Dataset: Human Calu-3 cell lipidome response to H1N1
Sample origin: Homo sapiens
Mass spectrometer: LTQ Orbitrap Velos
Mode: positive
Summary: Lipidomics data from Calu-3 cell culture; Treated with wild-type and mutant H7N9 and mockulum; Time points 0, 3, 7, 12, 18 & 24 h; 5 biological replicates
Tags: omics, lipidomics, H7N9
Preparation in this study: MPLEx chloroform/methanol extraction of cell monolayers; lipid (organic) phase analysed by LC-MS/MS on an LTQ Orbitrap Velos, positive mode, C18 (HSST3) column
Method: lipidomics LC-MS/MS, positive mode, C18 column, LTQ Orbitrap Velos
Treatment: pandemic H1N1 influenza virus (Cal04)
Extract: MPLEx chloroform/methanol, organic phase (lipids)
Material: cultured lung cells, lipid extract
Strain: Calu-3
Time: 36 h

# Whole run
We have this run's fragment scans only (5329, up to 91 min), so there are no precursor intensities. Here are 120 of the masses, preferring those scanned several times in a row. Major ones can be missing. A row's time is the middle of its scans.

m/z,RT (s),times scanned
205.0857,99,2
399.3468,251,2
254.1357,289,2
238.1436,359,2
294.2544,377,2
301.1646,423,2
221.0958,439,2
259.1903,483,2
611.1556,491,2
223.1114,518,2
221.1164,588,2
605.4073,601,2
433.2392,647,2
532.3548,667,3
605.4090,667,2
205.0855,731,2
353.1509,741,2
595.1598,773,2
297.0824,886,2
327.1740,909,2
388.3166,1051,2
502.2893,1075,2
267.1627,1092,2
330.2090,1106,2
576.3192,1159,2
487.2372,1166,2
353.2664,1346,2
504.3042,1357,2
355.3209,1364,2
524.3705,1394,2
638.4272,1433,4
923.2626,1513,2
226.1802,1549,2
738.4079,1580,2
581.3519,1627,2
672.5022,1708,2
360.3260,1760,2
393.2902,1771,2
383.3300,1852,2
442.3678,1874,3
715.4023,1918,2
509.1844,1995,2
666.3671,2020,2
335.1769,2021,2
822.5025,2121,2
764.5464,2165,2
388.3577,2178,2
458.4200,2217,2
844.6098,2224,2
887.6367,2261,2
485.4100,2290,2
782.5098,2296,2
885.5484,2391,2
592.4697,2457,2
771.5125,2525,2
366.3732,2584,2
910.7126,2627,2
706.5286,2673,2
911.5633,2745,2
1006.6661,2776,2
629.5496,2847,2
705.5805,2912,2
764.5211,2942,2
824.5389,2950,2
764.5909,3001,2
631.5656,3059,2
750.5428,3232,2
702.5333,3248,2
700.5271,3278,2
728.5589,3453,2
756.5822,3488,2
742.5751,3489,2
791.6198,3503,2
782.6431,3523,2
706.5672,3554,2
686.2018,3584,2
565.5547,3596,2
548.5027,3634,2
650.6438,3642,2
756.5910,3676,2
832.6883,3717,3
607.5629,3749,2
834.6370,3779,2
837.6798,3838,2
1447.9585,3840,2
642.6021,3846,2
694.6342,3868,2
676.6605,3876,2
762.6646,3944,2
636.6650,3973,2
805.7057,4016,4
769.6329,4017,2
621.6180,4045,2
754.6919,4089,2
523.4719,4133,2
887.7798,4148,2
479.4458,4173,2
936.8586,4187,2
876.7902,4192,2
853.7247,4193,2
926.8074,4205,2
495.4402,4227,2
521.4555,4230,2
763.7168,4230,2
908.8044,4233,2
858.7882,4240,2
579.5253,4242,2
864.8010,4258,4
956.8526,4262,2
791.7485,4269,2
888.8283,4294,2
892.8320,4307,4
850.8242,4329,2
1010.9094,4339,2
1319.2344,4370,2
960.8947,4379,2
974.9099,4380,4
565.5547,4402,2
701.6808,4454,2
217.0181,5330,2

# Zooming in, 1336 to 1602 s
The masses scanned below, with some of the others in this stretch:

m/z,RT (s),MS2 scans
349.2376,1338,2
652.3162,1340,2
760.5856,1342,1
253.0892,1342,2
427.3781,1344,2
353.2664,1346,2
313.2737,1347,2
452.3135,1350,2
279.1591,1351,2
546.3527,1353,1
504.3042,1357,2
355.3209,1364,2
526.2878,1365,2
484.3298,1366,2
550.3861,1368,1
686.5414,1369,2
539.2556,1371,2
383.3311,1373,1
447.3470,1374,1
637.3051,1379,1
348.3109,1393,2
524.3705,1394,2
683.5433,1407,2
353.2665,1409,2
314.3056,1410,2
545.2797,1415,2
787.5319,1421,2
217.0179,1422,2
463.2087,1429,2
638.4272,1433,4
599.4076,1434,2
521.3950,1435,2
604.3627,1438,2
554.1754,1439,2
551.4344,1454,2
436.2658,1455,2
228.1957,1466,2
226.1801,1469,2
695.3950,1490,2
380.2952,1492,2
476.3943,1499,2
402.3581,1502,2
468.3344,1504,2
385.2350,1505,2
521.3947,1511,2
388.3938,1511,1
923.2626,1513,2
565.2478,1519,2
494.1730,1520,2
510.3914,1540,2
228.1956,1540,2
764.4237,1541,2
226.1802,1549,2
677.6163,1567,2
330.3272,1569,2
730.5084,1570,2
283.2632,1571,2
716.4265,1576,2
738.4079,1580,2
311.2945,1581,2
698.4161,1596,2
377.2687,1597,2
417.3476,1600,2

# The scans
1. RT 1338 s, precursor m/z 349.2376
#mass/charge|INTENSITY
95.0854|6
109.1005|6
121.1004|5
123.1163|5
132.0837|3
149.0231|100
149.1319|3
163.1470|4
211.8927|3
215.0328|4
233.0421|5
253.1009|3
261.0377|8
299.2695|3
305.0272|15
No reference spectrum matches. Ranked ion formulas (unconfirmed): C21H33O4+, score 0.72. If right, neutral C21H32O4, [M+H]+. Assuming C21H33O4+: assigned ions: 149.0231 C8H5O3+, 123.1163 C9H15+, 121.1004 C9H13+, 109.1005 C8H13+, 95.0854 C7H11+.

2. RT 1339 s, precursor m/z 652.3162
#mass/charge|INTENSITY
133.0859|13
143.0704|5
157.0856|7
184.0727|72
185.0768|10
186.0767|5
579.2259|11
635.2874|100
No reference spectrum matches. No formula scored well. Neutral losses: NH3 to 635.2874. By mass alone: 143.0704 C7H11O3+, 133.0859 C6H13O3+.

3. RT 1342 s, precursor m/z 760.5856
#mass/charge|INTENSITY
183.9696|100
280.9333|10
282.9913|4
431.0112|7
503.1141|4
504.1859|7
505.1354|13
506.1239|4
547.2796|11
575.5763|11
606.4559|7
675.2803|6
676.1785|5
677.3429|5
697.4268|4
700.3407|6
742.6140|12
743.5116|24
Ion formula probably C42H83NO8P+. Some main peaks are unassigned, so the spectrum may be mixed.

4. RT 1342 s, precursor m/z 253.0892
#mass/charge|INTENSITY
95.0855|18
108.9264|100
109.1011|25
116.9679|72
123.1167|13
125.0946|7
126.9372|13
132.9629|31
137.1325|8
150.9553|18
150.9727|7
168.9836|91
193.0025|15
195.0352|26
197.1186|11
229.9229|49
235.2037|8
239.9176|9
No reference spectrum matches. No formula scored well. By mass alone: 123.1167 C9H15+, 109.1011 C8H13+, 95.0855 C7H11+.

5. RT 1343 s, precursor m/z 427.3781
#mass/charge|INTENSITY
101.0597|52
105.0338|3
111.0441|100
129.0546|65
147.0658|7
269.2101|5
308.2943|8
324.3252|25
C26H51O4+; most likely C26H50O4 as [M+H]+. No structure assigned. (p = 0.98). Class: Fatty Acyls.
Peak assignments: 101.0597 = C5H9O2+ | 111.0441 = C6H7O2+ | 129.0546 = C6H9O3+ | 147.0658 = C6H11O4+ | 269.2101 = C16H29O3+
Ranked candidates for C26H50O4 [M+H]+: bis(8-methylnonyl) hexanedioate, CC(C)CCCCCCCOC(=O)CCCCC(=O)OCCCCCCCC(C)C (0.21) | didecyl hexanedioate, CCCCCCCCCCOC(=O)CCCCC(=O)OCCCCCCCCCC (0.08) | bis(5-methyl-2-propan-2-ylhexyl) hexanedioate, CC(C)CCC(COC(=O)CCCCC(=O)OCC(CCC(C)C)C(C)C)C(C)C (0.03) | not listed (0.68)

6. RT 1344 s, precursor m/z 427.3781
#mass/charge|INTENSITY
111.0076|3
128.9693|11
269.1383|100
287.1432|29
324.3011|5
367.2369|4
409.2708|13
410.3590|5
Ion formula C26H51O4+; adduct and structure open. This scan alone may not settle the call. Some main peaks are unassigned, so the spectrum may be mixed.

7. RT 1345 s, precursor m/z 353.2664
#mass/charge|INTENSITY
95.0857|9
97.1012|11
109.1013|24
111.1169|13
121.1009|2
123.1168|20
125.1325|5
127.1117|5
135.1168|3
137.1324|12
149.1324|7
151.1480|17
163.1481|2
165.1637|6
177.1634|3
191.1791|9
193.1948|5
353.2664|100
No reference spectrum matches. Ranked ion formulas (unconfirmed): C19H38NaO4+, score 0.10. By mass alone: 151.1480 C11H19+, 149.1324 C11H17+, 137.1324 C10H17+, 135.1168 C10H15+, 127.1117 C8H15O+, 125.1325 C9H17+, 123.1168 C9H15+, 121.1009 C9H13+, 111.1169 C8H15+, 109.1013 C8H13+, 97.1012 C7H13+, 95.0857 C7H11+.

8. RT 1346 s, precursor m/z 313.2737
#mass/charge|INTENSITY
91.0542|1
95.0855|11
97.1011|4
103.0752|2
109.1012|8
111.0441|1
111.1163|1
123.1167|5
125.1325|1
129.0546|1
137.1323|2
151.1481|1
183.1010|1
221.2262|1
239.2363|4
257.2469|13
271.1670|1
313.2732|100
Probably MG 16:0, C19H38O4, as [M+H-H2O]+. (p = 0.73).
Peak assignments: 91.0542 = C7H7+ | 95.0855 = C7H11+ | 97.1011 = C7H13+ | 103.0752 = C5H11O2+ | 109.1012 = C8H13+ | 111.0441 = C6H7O2+ | 111.1163 = C8H15+ | 123.1167 = C9H15+ | 125.1325 = C9H17+ | 129.0546 = C6H9O3+ | 137.1323 = C10H17+ | 151.1481 = C11H19+ | 221.2262 = C16H29+ | 239.2363 = C16H31O+ | 257.2469 = C16H33O2+ | 313.2732 = precursor

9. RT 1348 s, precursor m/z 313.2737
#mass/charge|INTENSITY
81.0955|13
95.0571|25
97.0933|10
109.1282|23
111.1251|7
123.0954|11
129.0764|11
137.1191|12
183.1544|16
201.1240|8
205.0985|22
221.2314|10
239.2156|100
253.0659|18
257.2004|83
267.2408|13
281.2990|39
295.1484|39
Ion formula C19H37O3+; adduct and structure open. This scan alone may not settle the call.

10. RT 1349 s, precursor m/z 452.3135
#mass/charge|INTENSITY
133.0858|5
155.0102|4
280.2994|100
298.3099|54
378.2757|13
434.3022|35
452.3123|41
Tentatively the lipid LPE O-17:1 (C22H46NO6P, [M+H]+). (p = 0.63).
Peak assignments: 155.0102 = C3H8O5P+ | 280.2994 = C19H38N+ | 298.3099 = C19H40NO+ | 378.2757 = C19H41NO4P+ | 434.3022 = C22H45NO5P+ | 452.3123 = precursor

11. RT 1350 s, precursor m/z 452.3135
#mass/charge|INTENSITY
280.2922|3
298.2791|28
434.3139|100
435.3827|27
Ion formula C22H47NO6P+; adduct and structure open. This scan alone may not settle the call. Some main peaks are unassigned, so the spectrum may be mixed.

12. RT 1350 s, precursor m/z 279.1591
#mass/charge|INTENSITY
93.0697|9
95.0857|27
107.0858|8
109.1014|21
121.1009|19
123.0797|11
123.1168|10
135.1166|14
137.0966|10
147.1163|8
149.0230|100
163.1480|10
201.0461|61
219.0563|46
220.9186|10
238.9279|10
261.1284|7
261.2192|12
C16H23O4+; most likely C16H22O4 as [M+H]+. No structure assigned. (p = 0.97). Class: Benzene and substituted derivatives.
Peak assignments: 93.0697 = C7H9+ | 95.0857 = C7H11+ | 107.0858 = C8H11+ | 109.1014 = C8H13+ | 121.1009 = C9H13+ | 123.0797 = C8H11O+ | 123.1168 = C9H15+ | 135.1166 = C10H15+ | 137.0966 = C9H13O+ | 147.1163 = C11H15+ | 149.0230 = C8H5O3+ | 163.1480 = C12H19+

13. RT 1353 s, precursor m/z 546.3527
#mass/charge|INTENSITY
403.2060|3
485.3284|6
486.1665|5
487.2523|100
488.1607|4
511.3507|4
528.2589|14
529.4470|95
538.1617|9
Ion formula probably C26H54NNaO7P+. Some main peaks are unassigned, so the spectrum may be mixed.

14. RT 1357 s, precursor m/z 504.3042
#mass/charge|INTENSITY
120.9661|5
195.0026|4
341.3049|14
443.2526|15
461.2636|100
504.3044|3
[M+Na]+ of LPE 18:0, C23H48NO7P; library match, given at the level the spectrum supports. Class: lysophosphatidylethanolamine.
Peak assignments: 195.0026 = C3H9NaO6P+ | 341.3049 = C21H41O3+ | 443.2526 = C21H41NaO6P+ | 461.2636 = C21H43NaO7P+ | 504.3044 = precursor

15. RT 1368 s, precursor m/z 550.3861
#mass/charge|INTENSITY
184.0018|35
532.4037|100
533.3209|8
Ion formula C28H57NO7P+; adduct and structure open. This scan alone may not settle the call. Some main peaks are unassigned, so the spectrum may be mixed.

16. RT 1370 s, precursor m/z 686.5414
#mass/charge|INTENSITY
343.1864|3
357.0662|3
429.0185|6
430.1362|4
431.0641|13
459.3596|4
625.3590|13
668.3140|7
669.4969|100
Ion formula C35H76NO11+; adduct and structure open. This scan alone may not settle the call.

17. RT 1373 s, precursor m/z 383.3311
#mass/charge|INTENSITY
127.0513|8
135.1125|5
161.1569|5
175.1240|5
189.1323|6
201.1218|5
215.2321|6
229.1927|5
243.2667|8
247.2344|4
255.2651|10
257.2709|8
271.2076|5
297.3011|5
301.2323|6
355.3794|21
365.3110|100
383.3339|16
Ion formula C27H43O+; adduct and structure open. This scan alone may not settle the call. Some main peaks are unassigned, so the spectrum may be mixed.

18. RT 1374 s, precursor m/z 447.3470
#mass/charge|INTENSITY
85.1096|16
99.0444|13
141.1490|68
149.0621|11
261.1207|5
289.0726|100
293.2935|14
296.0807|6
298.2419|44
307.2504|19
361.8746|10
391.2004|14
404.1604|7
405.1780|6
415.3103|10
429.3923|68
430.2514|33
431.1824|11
Ion formula probably C28H47O4+. This scan alone may not settle the call. Some main peaks are unassigned, so the spectrum may be mixed.

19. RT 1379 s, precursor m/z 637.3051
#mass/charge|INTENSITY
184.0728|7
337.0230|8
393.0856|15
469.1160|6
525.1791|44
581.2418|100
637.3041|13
Ion formula probably C33H51O8P2+. This ion alone may not settle the call. (p = 0.63).
Peak assignments: 337.0230 = C11H15O8P2+ | 393.0856 = C15H23O8P2+ | 469.1160 = C21H27O8P2+ | 525.1791 = C25H35O8P2+ | 581.2418 = C29H43O8P2+ | 637.3041 = precursor

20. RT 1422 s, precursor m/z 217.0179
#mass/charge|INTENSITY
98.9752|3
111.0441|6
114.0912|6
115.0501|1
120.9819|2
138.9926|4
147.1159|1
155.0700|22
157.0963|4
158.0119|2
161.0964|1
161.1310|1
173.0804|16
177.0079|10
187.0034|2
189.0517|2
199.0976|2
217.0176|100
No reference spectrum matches. No formula scored well. By mass alone: 111.0441 C6H7O2+.

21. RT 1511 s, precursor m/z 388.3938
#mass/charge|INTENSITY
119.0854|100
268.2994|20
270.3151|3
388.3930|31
Ion formula C27H50N+; adduct and structure open. (p = 1.00). Class: Benzene and substituted derivatives.
Peak assignments: 119.0854 = C9H11+ | 268.2994 = C18H38N+ | 388.3930 = precursor

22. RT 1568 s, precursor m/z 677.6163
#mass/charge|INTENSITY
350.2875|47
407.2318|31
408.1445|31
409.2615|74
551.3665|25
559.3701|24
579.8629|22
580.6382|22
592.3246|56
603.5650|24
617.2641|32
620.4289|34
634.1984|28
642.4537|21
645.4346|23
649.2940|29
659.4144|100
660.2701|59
Ion formula probably C40H82N2NaO4+. This ion alone may not settle the call.

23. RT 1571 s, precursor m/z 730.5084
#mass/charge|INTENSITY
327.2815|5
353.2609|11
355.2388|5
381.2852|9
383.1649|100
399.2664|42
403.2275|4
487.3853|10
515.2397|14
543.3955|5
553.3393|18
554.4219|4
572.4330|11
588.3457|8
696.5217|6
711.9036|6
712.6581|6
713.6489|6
Ion formula probably C39H72NO11+. This scan alone may not settle the call.

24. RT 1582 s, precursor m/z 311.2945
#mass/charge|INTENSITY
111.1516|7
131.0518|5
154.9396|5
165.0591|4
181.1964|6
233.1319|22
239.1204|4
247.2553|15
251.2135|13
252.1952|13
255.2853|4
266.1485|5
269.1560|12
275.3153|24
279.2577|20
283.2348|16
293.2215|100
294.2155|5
Ion formula probably C20H39O2+.

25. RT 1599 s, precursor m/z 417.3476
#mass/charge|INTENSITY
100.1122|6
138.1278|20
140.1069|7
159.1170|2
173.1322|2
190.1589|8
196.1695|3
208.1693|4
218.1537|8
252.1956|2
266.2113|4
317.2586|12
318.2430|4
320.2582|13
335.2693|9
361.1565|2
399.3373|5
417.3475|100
Ion formula probably C26H45N2O2+. (p = 0.69).
Peak assignments: 100.1122 = C6H14N+ | 138.1278 = C9H16N+ | 140.1069 = C8H14NO+ | 159.1170 = C12H15+ | 173.1322 = C13H17+ | 190.1589 = C13H20N+ | 196.1695 = C12H22NO+ | 208.1693 = C13H22NO+ | 218.1537 = C14H20NO+ | 252.1956 = C15H26NO2+ | 266.2113 = C16H28NO2+ | 317.2586 = C20H33N2O+ | 318.2430 = C20H32NO2+ | 320.2582 = C20H34NO2+ | 335.2693 = C20H35N2O2+ | 399.3373 = C26H43N2O+ | 417.3475 = precursor

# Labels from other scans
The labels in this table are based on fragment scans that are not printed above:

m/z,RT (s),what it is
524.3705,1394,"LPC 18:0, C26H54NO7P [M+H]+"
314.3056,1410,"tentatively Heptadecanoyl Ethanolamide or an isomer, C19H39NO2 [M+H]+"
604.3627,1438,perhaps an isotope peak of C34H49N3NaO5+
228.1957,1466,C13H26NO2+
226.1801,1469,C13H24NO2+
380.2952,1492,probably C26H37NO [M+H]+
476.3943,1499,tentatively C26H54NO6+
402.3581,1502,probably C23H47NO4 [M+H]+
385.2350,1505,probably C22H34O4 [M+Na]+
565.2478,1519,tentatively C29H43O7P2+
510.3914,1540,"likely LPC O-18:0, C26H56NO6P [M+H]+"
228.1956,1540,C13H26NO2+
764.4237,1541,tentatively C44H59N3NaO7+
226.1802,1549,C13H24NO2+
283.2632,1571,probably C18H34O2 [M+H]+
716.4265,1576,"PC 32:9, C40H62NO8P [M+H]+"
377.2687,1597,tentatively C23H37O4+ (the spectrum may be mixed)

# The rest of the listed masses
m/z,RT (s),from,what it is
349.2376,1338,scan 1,no label
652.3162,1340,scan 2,no label
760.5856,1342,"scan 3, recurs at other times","tentatively C42H83NO8P+ (the spectrum may be mixed) (perhaps background, or a peak's tail)"
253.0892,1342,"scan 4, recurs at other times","no label (perhaps background, or a peak's tail)"
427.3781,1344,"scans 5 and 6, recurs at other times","probably C26H50O4 [M+H]+ (perhaps background, or a peak's tail)"
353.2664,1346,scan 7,no label
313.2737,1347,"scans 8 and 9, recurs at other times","likely MG 16:0, C19H38O4 [M+H-H2O]+ (perhaps background, or a peak's tail)"
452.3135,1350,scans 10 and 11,"tentatively LPE O-17:1, C22H46NO6P [M+H]+"
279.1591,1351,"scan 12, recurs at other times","probably C16H22O4 [M+H]+ (perhaps background, or a peak's tail)"
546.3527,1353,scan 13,tentatively C26H54NNaO7P+ (the spectrum may be mixed)
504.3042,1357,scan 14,"putatively LPE 18:0, C23H48NO7P [M+Na]+"
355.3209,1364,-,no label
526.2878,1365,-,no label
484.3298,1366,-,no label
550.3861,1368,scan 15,probably C28H57NO7P+ (the spectrum may be mixed)
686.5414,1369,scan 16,probably C35H76NO11+
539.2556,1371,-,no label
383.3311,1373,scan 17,probably C27H43O+ (the spectrum may be mixed)
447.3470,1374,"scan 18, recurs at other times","tentatively C28H47O4+ (the spectrum may be mixed) (perhaps background, or a peak's tail)"
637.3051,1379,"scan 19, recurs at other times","tentatively C33H51O8P2+ (perhaps background, or a peak's tail)"
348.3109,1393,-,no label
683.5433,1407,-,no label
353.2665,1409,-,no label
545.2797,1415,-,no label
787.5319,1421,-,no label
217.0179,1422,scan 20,no label
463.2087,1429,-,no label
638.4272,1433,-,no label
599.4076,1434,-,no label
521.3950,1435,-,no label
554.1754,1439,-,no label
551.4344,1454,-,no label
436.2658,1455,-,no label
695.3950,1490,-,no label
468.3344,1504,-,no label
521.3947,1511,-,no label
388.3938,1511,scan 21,C27H50N+
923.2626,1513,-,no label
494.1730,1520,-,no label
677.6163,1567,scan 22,tentatively C40H82N2NaO4+
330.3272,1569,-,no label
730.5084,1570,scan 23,tentatively C39H72NO11+
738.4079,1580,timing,probably [M+Na]+ of the molecule that gives 716.4265 (PC 32:9)
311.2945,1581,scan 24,tentatively C20H39O2+
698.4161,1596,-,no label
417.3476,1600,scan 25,tentatively C26H45N2O2+

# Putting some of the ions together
- At 1576 s, 2 masses probably come from one molecule, PC 32:9 (C40H62NO8P): 716.4265 [M+H]+ and 738.4079 [M+Na]+.